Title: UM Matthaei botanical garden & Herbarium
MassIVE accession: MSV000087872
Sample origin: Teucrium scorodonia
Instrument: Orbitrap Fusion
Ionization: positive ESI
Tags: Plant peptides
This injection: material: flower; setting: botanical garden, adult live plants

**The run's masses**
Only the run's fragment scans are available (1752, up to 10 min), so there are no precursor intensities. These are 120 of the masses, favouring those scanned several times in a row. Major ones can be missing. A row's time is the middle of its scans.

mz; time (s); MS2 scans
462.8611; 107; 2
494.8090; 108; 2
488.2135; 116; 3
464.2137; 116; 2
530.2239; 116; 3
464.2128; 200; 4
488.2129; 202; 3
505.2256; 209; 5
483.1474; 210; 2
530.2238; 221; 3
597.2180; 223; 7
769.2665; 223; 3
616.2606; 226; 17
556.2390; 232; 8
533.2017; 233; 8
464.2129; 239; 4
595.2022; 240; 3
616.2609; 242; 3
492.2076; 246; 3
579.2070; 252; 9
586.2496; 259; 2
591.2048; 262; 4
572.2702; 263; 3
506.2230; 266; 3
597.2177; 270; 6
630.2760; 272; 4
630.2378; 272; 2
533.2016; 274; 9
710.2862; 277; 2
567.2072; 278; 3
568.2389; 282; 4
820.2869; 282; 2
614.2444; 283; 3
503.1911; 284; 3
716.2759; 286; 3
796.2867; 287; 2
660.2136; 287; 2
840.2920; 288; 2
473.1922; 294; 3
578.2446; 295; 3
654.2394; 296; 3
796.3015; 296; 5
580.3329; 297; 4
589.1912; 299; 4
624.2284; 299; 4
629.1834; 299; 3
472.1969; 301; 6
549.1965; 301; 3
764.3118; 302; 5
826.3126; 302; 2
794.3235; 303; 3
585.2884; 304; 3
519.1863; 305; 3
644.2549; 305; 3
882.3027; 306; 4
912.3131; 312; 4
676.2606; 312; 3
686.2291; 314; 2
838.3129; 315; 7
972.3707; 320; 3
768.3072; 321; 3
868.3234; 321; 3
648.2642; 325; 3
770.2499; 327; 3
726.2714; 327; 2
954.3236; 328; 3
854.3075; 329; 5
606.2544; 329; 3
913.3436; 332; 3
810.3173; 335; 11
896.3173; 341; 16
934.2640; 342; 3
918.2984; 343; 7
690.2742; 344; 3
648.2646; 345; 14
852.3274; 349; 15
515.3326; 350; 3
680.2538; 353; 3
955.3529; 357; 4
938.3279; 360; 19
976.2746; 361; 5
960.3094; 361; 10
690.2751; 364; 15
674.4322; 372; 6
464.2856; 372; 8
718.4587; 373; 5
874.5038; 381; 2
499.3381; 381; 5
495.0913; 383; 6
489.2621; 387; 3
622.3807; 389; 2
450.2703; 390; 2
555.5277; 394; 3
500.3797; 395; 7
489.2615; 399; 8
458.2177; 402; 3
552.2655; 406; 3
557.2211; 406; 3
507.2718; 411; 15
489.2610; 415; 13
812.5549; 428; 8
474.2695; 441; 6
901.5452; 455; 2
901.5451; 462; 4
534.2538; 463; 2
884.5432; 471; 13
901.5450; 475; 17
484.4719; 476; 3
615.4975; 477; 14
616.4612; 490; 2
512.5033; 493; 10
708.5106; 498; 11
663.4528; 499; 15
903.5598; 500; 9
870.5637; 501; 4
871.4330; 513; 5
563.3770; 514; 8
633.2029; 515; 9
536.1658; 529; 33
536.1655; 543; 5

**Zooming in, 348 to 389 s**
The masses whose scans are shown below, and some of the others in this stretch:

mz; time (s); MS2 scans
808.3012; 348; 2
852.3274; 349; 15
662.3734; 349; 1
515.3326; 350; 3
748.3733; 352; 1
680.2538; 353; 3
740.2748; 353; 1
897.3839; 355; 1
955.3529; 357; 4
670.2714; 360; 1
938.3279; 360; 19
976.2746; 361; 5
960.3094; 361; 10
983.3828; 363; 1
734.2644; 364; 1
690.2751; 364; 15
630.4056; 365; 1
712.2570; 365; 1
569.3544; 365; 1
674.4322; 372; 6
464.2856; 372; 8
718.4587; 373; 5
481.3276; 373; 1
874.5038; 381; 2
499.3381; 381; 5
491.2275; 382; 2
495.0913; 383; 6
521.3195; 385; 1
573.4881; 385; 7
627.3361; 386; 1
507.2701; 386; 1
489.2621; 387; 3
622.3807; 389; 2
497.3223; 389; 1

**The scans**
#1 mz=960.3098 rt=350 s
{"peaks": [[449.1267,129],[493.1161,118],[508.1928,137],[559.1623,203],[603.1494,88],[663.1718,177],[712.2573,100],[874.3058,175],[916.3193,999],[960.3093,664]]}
Ion C43H55NNaO22+, likely [M+Na]+ of C43H55NO22; structure open. Confidence 0.88. Class: Organooxygen compounds.
Peaks:
  m/z 449.1267 C16H26NaO13+
  m/z 493.1161 C17H26NaO15+
  m/z 603.1494 C30H28NaO12+
  m/z 916.3193 C42H55NNaO20+ (loss of CO2)
  m/z 960.3093 C43H55NNaO22+ precursor

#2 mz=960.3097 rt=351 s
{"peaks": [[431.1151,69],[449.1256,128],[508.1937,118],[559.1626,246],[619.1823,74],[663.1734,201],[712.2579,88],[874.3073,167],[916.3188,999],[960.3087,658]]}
Ion C43H55NNaO22+, likely [M+Na]+ of C43H55NO22; structure open. Confidence 0.89. Class: Organooxygen compounds.
Peaks:
  m/z 663.1734 C25H36NaO19+
  m/z 916.3188 C42H55NNaO20+ (loss of CO2)
  m/z 960.3087 C43H55NNaO22+ precursor

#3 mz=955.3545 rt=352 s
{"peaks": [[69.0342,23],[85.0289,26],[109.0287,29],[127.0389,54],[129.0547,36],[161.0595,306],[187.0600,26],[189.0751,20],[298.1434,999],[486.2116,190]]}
Elutes with scan 1, and together they fit one molecule, C43H55NO22, as [M+Na]+ there and [M+NH4]+ here. The ion is then C43H59N2O22+.
Peaks:
  m/z 127.0389 C6H7O3+
  m/z 161.0595 C10H9O2+
  m/z 298.1434 C18H20NO3+
  m/z 486.2116 C26H32NO8+

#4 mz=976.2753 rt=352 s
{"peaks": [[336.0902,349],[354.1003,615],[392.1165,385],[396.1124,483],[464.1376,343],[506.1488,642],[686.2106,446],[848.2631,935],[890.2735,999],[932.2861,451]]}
Mass differences fit CO2 to 932.2861, C3H2O3 to 890.2735.

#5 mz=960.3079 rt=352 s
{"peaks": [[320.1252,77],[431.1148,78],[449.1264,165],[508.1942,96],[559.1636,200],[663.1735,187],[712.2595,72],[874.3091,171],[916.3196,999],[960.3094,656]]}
Ion C43H55NNaO22+, likely [M+Na]+ of C43H55NO22; structure open. Confidence 0.89. Class: Organooxygen compounds.
Peaks:
  m/z 320.1252 C18H19NNaO3+
  m/z 449.1264 C16H26NaO13+
  m/z 508.1942 C26H31NNaO8+
  m/z 663.1735 C25H36NaO19+
  m/z 874.3091 C40H53NNaO19+ (loss of C3H2O3)
  m/z 916.3196 C42H55NNaO20+ (loss of CO2)
  m/z 960.3094 C43H55NNaO22+ precursor

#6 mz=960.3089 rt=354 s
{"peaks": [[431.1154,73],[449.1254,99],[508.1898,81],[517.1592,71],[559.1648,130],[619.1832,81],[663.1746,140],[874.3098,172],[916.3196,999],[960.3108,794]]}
Ion C43H55NNaO22+, likely [M+Na]+ of C43H55NO22; structure open. Confidence 0.86. Class: Organooxygen compounds.
Peaks:
  m/z 431.1154 C16H24NaO12+
  m/z 874.3098 C40H53NNaO19+ (loss of C3H2O3)
  m/z 916.3196 C42H55NNaO20+ (loss of CO2)
  m/z 960.3108 C43H55NNaO22+ precursor

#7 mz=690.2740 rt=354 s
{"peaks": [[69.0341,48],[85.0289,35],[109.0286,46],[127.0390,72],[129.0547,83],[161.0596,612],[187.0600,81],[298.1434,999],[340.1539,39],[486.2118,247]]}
Ion C34H44NO14+, likely [M+H]+ of C34H43NO14; structure open. Confidence 0.99. Class: Organooxygen compounds.
Peaks:
  m/z 69.0341 C4H5O+
  m/z 109.0286 C6H5O2+
  m/z 127.0390 C6H7O3+
  m/z 129.0547 C6H9O3+
  m/z 161.0596 C10H9O2+
  m/z 187.0600 C8H11O5+
  m/z 298.1434 C18H20NO3+
  m/z 486.2118 C26H32NO8+

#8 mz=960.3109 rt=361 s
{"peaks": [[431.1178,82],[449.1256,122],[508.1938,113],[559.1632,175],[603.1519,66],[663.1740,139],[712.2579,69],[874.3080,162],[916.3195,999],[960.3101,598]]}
Ion C43H55NNaO22+, likely [M+Na]+ of C43H55NO22; structure open. Confidence 0.89. Class: Organooxygen compounds.
Peaks:
  m/z 603.1519 C23H32NaO17+
  m/z 916.3195 C42H55NNaO20+ (loss of CO2)
  m/z 960.3101 C43H55NNaO22+ precursor

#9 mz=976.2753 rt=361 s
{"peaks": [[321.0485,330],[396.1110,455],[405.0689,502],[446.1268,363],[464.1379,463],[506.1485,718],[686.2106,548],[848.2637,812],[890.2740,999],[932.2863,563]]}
Mass differences fit CO2 to 932.2863, C3H2O3 to 890.2740.

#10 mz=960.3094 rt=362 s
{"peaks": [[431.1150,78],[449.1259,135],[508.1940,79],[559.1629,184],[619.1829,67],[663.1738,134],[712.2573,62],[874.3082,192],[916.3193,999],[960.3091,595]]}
Ion C43H55NNaO22+, likely [M+Na]+ of C43H55NO22; structure open. Confidence 0.89. Class: Organooxygen compounds.
Peaks:
  m/z 508.1940 C26H31NNaO8+
  m/z 663.1738 C25H36NaO19+
  m/z 916.3193 C42H55NNaO20+ (loss of CO2)
  m/z 960.3091 C43H55NNaO22+ precursor

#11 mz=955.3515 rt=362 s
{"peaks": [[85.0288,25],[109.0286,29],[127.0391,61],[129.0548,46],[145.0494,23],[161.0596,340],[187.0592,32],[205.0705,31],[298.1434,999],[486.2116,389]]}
Comes out with scan 1, and the two masses fit one molecule, C43H55NO22, as [M+Na]+ there and [M+NH4]+ here. So this ion is probably C43H59N2O22+.
Peaks:
  m/z 127.0391 C6H7O3+
  m/z 129.0548 C6H9O3+
  m/z 161.0596 C10H9O2+
  m/z 298.1434 C18H20NO3+
  m/z 486.2116 C26H32NO8+

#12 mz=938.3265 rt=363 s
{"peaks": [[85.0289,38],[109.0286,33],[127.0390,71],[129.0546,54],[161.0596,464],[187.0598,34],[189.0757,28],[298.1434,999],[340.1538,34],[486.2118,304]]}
This mass peaks at the same time as that of scan 1, and together they fit one molecule, C43H55NO22, as [M+Na]+ there and [M+H]+ here. So this ion is probably C43H56NO22+.
Peaks:
  m/z 127.0390 C6H7O3+
  m/z 129.0546 C6H9O3+
  m/z 161.0596 C10H9O2+
  m/z 298.1434 C18H20NO3+
  m/z 486.2118 C26H32NO8+

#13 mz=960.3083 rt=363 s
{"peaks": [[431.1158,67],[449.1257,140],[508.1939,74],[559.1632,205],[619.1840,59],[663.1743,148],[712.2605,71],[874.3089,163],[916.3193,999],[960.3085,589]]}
Ion C43H55NNaO22+, likely [M+Na]+ of C43H55NO22; structure open. Confidence 0.89. Class: Organooxygen compounds.
Peaks:
  m/z 431.1158 C16H24NaO12+
  m/z 874.3089 C40H53NNaO19+ (loss of C3H2O3)
  m/z 916.3193 C42H55NNaO20+ (loss of CO2)
  m/z 960.3085 C43H55NNaO22+ precursor

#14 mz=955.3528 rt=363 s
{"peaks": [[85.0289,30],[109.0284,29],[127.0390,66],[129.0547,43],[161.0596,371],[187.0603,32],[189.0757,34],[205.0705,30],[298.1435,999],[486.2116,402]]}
This mass peaks at the same time as that of scan 1, and the two masses fit one molecule, C43H55NO22, as [M+Na]+ there and [M+NH4]+ here. That would make the ion C43H59N2O22+.
Peaks:
  m/z 127.0390 C6H7O3+
  m/z 129.0547 C6H9O3+
  m/z 161.0596 C10H9O2+
  m/z 298.1435 C18H20NO3+
  m/z 486.2116 C26H32NO8+

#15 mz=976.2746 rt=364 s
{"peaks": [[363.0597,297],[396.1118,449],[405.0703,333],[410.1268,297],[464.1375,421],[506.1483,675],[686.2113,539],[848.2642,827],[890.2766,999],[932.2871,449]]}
Mass differences fit CO2 to 932.2871, C3H2O3 to 890.2766.

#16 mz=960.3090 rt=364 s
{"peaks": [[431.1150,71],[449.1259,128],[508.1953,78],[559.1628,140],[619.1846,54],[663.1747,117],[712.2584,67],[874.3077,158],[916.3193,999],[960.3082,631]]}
Ion C43H55NNaO22+, likely [M+Na]+ of C43H55NO22; structure open. Confidence 0.89. Class: Organooxygen compounds.
Peaks:
  m/z 916.3193 C42H55NNaO20+ (loss of CO2)
  m/z 960.3082 C43H55NNaO22+ precursor

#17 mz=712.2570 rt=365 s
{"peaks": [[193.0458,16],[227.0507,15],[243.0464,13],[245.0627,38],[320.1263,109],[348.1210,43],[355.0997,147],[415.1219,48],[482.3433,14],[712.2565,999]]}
Comes out with scan 7, and together they fit one molecule, C34H43NO14, as [M+H]+ there and [M+Na]+ here. The ion is then C34H43NNaO14+.
Peaks:
  m/z 245.0627 C8H14NaO7+
  m/z 320.1263 C18H19NNaO3+
  m/z 348.1210 C19H19NNaO4+
  m/z 355.0997 C14H20NaO9+
  m/z 712.2565 C34H43NNaO14+ precursor

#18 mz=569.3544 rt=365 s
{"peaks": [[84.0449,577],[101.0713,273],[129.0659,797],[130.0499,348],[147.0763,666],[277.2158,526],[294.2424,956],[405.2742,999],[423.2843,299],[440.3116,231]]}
Ion formula probably C28H49N4O8+. Confidence 0.82.
Peaks:
  m/z 84.0449 C4H6NO+
  m/z 101.0713 C4H9N2O+
  m/z 129.0659 C5H9N2O2+
  m/z 130.0499 C5H8NO3+
  m/z 147.0763 C5H11N2O3+
  m/z 277.2158 C18H29O2+
  m/z 294.2424 C18H32NO2+
  m/z 405.2742 C23H37N2O4+
  m/z 423.2843 C23H39N2O5+
  m/z 440.3116 C23H42N3O5+

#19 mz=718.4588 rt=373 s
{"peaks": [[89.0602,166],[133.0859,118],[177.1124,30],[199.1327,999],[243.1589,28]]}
Ion C33H68NO15+, likely [M+NH4]+ of C33H64O15; structure open. Confidence 0.74.
Peaks:
  m/z 89.0602 C4H9O2+
  m/z 133.0859 C6H13O3+
  m/z 199.1327 C11H19O3+

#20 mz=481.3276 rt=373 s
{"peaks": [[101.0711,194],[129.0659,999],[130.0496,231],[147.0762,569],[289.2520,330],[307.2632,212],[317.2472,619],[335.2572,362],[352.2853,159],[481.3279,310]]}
The ion is C26H45N2O6+. Another ion of the same compound would help confirm this. Confidence 0.97.
Peaks:
  m/z 101.0711 C4H9N2O+
  m/z 129.0659 C5H9N2O2+
  m/z 130.0496 C5H8NO3+
  m/z 147.0762 C5H11N2O3+
  m/z 289.2520 C20H33O+
  m/z 307.2632 C20H35O2+
  m/z 317.2472 C21H33O2+
  m/z 335.2572 C21H35O3+
  m/z 352.2853 C21H38NO3+
  m/z 481.3279 C26H45N2O6+ precursor

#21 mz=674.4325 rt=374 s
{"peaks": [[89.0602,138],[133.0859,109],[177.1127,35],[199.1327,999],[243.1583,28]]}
Ion C31H64NO14+, likely [M+NH4]+ of C31H60O14; structure open. Confidence 0.76.
Peaks:
  m/z 89.0602 C4H9O2+
  m/z 133.0859 C6H13O3+
  m/z 199.1327 C11H19O3+

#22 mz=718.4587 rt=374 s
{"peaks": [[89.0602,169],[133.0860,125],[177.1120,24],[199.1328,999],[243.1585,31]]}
Ion C33H68NO15+, likely [M+NH4]+ of C33H64O15; structure open. Confidence 0.74.
Peaks:
  m/z 89.0602 C4H9O2+
  m/z 133.0860 C6H13O3+
  m/z 199.1328 C11H19O3+

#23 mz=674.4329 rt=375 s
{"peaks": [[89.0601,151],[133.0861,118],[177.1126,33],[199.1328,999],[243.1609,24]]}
Ion C31H64NO14+, likely [M+NH4]+ of C31H60O14; structure open. Confidence 0.75.
Peaks:
  m/z 89.0601 C4H9O2+
  m/z 133.0861 C6H13O3+
  m/z 199.1328 C11H19O3+

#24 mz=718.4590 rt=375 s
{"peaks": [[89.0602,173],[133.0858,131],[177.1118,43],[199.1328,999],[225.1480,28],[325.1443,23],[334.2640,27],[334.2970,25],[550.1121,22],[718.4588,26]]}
Ion C33H68NO15+, likely [M+NH4]+ of C33H64O15; structure open. Confidence 0.73.
Peaks:
  m/z 89.0602 C4H9O2+
  m/z 133.0858 C6H13O3+
  m/z 177.1118 C8H17O4+
  m/z 199.1328 C11H19O3+
  m/z 718.4588 C33H68NO15+ precursor

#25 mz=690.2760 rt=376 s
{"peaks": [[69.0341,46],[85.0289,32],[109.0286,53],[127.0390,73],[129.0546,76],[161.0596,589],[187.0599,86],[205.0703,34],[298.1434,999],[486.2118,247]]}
Ion C34H44NO14+, likely [M+H]+ of C34H43NO14; structure open. Confidence 0.99. Class: Organooxygen compounds.
Peaks:
  m/z 69.0341 C4H5O+
  m/z 109.0286 C6H5O2+
  m/z 127.0390 C6H7O3+
  m/z 129.0546 C6H9O3+
  m/z 161.0596 C10H9O2+
  m/z 187.0599 C8H11O5+
  m/z 298.1434 C18H20NO3+
  m/z 486.2118 C26H32NO8+

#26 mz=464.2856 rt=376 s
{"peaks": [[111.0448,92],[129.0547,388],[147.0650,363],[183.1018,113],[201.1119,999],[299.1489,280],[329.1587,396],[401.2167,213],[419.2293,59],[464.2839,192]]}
Ion formula probably C22H42NO9+. This spectrum alone may not be enough to confirm it. Confidence 0.63.
Peaks:
  m/z 111.0448 C6H7O2+
  m/z 129.0547 C6H9O3+
  m/z 147.0650 C6H11O4+
  m/z 183.1018 C10H15O3+
  m/z 201.1119 C10H17O4+
  m/z 401.2167 C20H33O8+
  m/z 419.2293 C20H35O9+ (loss of C2H7N)
  m/z 464.2839 C22H42NO9+ precursor

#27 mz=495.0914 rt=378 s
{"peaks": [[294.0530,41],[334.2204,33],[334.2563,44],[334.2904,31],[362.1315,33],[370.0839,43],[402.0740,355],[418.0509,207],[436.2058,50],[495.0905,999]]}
Unassigned.

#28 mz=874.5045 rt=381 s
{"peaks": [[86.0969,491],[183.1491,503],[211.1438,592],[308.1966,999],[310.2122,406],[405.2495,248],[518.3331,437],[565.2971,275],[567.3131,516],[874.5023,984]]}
Small ions: 86.0969 C5H12N+.

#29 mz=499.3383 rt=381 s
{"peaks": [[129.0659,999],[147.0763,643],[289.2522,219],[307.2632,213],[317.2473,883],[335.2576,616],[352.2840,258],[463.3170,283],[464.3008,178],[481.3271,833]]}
Ion C26H47N2O7+, likely [M+H]+ of C26H46N2O7; structure open. Confidence 0.94.
Peaks:
  m/z 129.0659 C5H9N2O2+
  m/z 147.0763 C5H11N2O3+
  m/z 289.2522 C20H33O+
  m/z 307.2632 C20H35O2+
  m/z 317.2473 C21H33O2+
  m/z 335.2576 C21H35O3+
  m/z 352.2840 C21H38NO3+
  m/z 463.3170 C26H43N2O5+ (loss of 2 H2O)
  m/z 464.3008 C26H42NO6+ (loss of H2O + NH3)
  m/z 481.3271 C26H45N2O6+ (loss of H2O)

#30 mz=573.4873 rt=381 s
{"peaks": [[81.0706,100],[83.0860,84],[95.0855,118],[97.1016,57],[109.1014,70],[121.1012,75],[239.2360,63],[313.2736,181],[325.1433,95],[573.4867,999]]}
Ion formula probably C37H65O4+.
Peaks:
  m/z 81.0706 C6H9+
  m/z 83.0860 C6H11+
  m/z 95.0855 C7H11+
  m/z 97.1016 C7H13+
  m/z 109.1014 C8H13+
  m/z 121.1012 C9H13+
  m/z 239.2360 C16H31O+
  m/z 313.2736 C19H37O3+
  m/z 573.4867 C37H65O4+ precursor

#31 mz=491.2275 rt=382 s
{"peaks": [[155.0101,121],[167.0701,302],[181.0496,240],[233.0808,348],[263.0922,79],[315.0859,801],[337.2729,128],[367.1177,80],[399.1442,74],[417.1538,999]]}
Ion formula probably C26H35O9+. Confidence 0.51.
Peaks:
  m/z 167.0701 C9H11O3+
  m/z 181.0496 C9H9O4+
  m/z 233.0808 C13H13O4+
  m/z 263.0922 C14H15O5+
  m/z 315.0859 C17H15O6+
  m/z 417.1538 C22H25O8+ (loss of C4H10O)

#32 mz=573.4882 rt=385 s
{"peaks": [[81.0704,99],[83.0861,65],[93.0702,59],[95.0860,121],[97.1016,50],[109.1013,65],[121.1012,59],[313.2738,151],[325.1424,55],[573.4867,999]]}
Ion formula probably C37H65O4+.
Peaks:
  m/z 81.0704 C6H9+
  m/z 83.0861 C6H11+
  m/z 93.0702 C7H9+
  m/z 95.0860 C7H11+
  m/z 97.1016 C7H13+
  m/z 109.1013 C8H13+
  m/z 121.1012 C9H13+
  m/z 313.2738 C19H37O3+
  m/z 573.4867 C37H65O4+ precursor

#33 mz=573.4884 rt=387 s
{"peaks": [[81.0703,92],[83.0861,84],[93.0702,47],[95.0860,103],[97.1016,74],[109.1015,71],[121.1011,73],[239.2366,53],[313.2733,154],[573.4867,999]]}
Ion formula probably C37H65O4+.
Peaks:
  m/z 81.0703 C6H9+
  m/z 83.0861 C6H11+
  m/z 93.0702 C7H9+
  m/z 95.0860 C7H11+
  m/z 97.1016 C7H13+
  m/z 109.1015 C8H13+
  m/z 121.1011 C9H13+
  m/z 239.2366 C16H31O+
  m/z 313.2733 C19H37O3+
  m/z 573.4867 C37H65O4+ precursor

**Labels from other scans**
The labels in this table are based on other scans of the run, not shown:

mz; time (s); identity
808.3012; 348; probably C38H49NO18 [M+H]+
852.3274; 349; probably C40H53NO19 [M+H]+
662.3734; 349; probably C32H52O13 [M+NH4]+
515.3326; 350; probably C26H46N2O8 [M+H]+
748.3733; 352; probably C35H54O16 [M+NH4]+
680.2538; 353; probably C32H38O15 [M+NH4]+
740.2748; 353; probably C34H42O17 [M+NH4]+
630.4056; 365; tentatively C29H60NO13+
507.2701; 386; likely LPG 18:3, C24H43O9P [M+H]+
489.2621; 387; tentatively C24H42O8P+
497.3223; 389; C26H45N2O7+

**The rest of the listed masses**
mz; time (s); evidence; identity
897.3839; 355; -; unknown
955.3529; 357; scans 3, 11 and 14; probably C43H55NO22 [M+NH4]+
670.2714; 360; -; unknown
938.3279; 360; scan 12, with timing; probably [M+H]+ of the molecule that gives 955.3529 (C43H55NO22)
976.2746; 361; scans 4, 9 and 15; unknown
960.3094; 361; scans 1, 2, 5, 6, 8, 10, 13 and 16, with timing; probably [M+Na]+ of the molecule that gives 955.3529 (C43H55NO22)
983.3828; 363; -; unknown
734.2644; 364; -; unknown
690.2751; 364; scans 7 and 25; probably C34H43NO14 [M+H]+
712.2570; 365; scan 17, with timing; probably [M+Na]+ of the molecule that gives 690.2751 (C34H43NO14)
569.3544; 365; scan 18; tentatively C28H49N4O8+
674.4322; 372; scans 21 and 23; probably C31H60O14 [M+NH4]+
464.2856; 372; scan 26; tentatively C22H42NO9+
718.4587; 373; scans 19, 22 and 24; probably C33H64O15 [M+NH4]+
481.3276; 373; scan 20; probably C26H45N2O6+
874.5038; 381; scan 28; unknown
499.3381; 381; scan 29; probably C26H46N2O7 [M+H]+
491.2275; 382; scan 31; tentatively C26H35O9+
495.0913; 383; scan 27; unknown
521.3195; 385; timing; probably [M+Na]+ of the molecule that gives 499.3381 (C26H46N2O7)
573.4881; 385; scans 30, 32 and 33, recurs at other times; tentatively C37H65O4+ (perhaps background, or a peak's tail)
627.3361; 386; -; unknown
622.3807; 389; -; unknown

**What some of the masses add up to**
- At 357 s, 3 masses probably come from one molecule, C43H55NO22: 955.3529 [M+NH4]+, 938.3279 [M+H]+ and 960.3094 [M+Na]+.
- At 364 s, 2 masses probably come from one molecule, C34H43NO14: 690.2751 [M+H]+ and 712.2570 [M+Na]+.
- At 381 s, 2 masses probably come from one molecule, C26H46N2O7: 499.3381 [M+H]+ and 521.3195 [M+Na]+.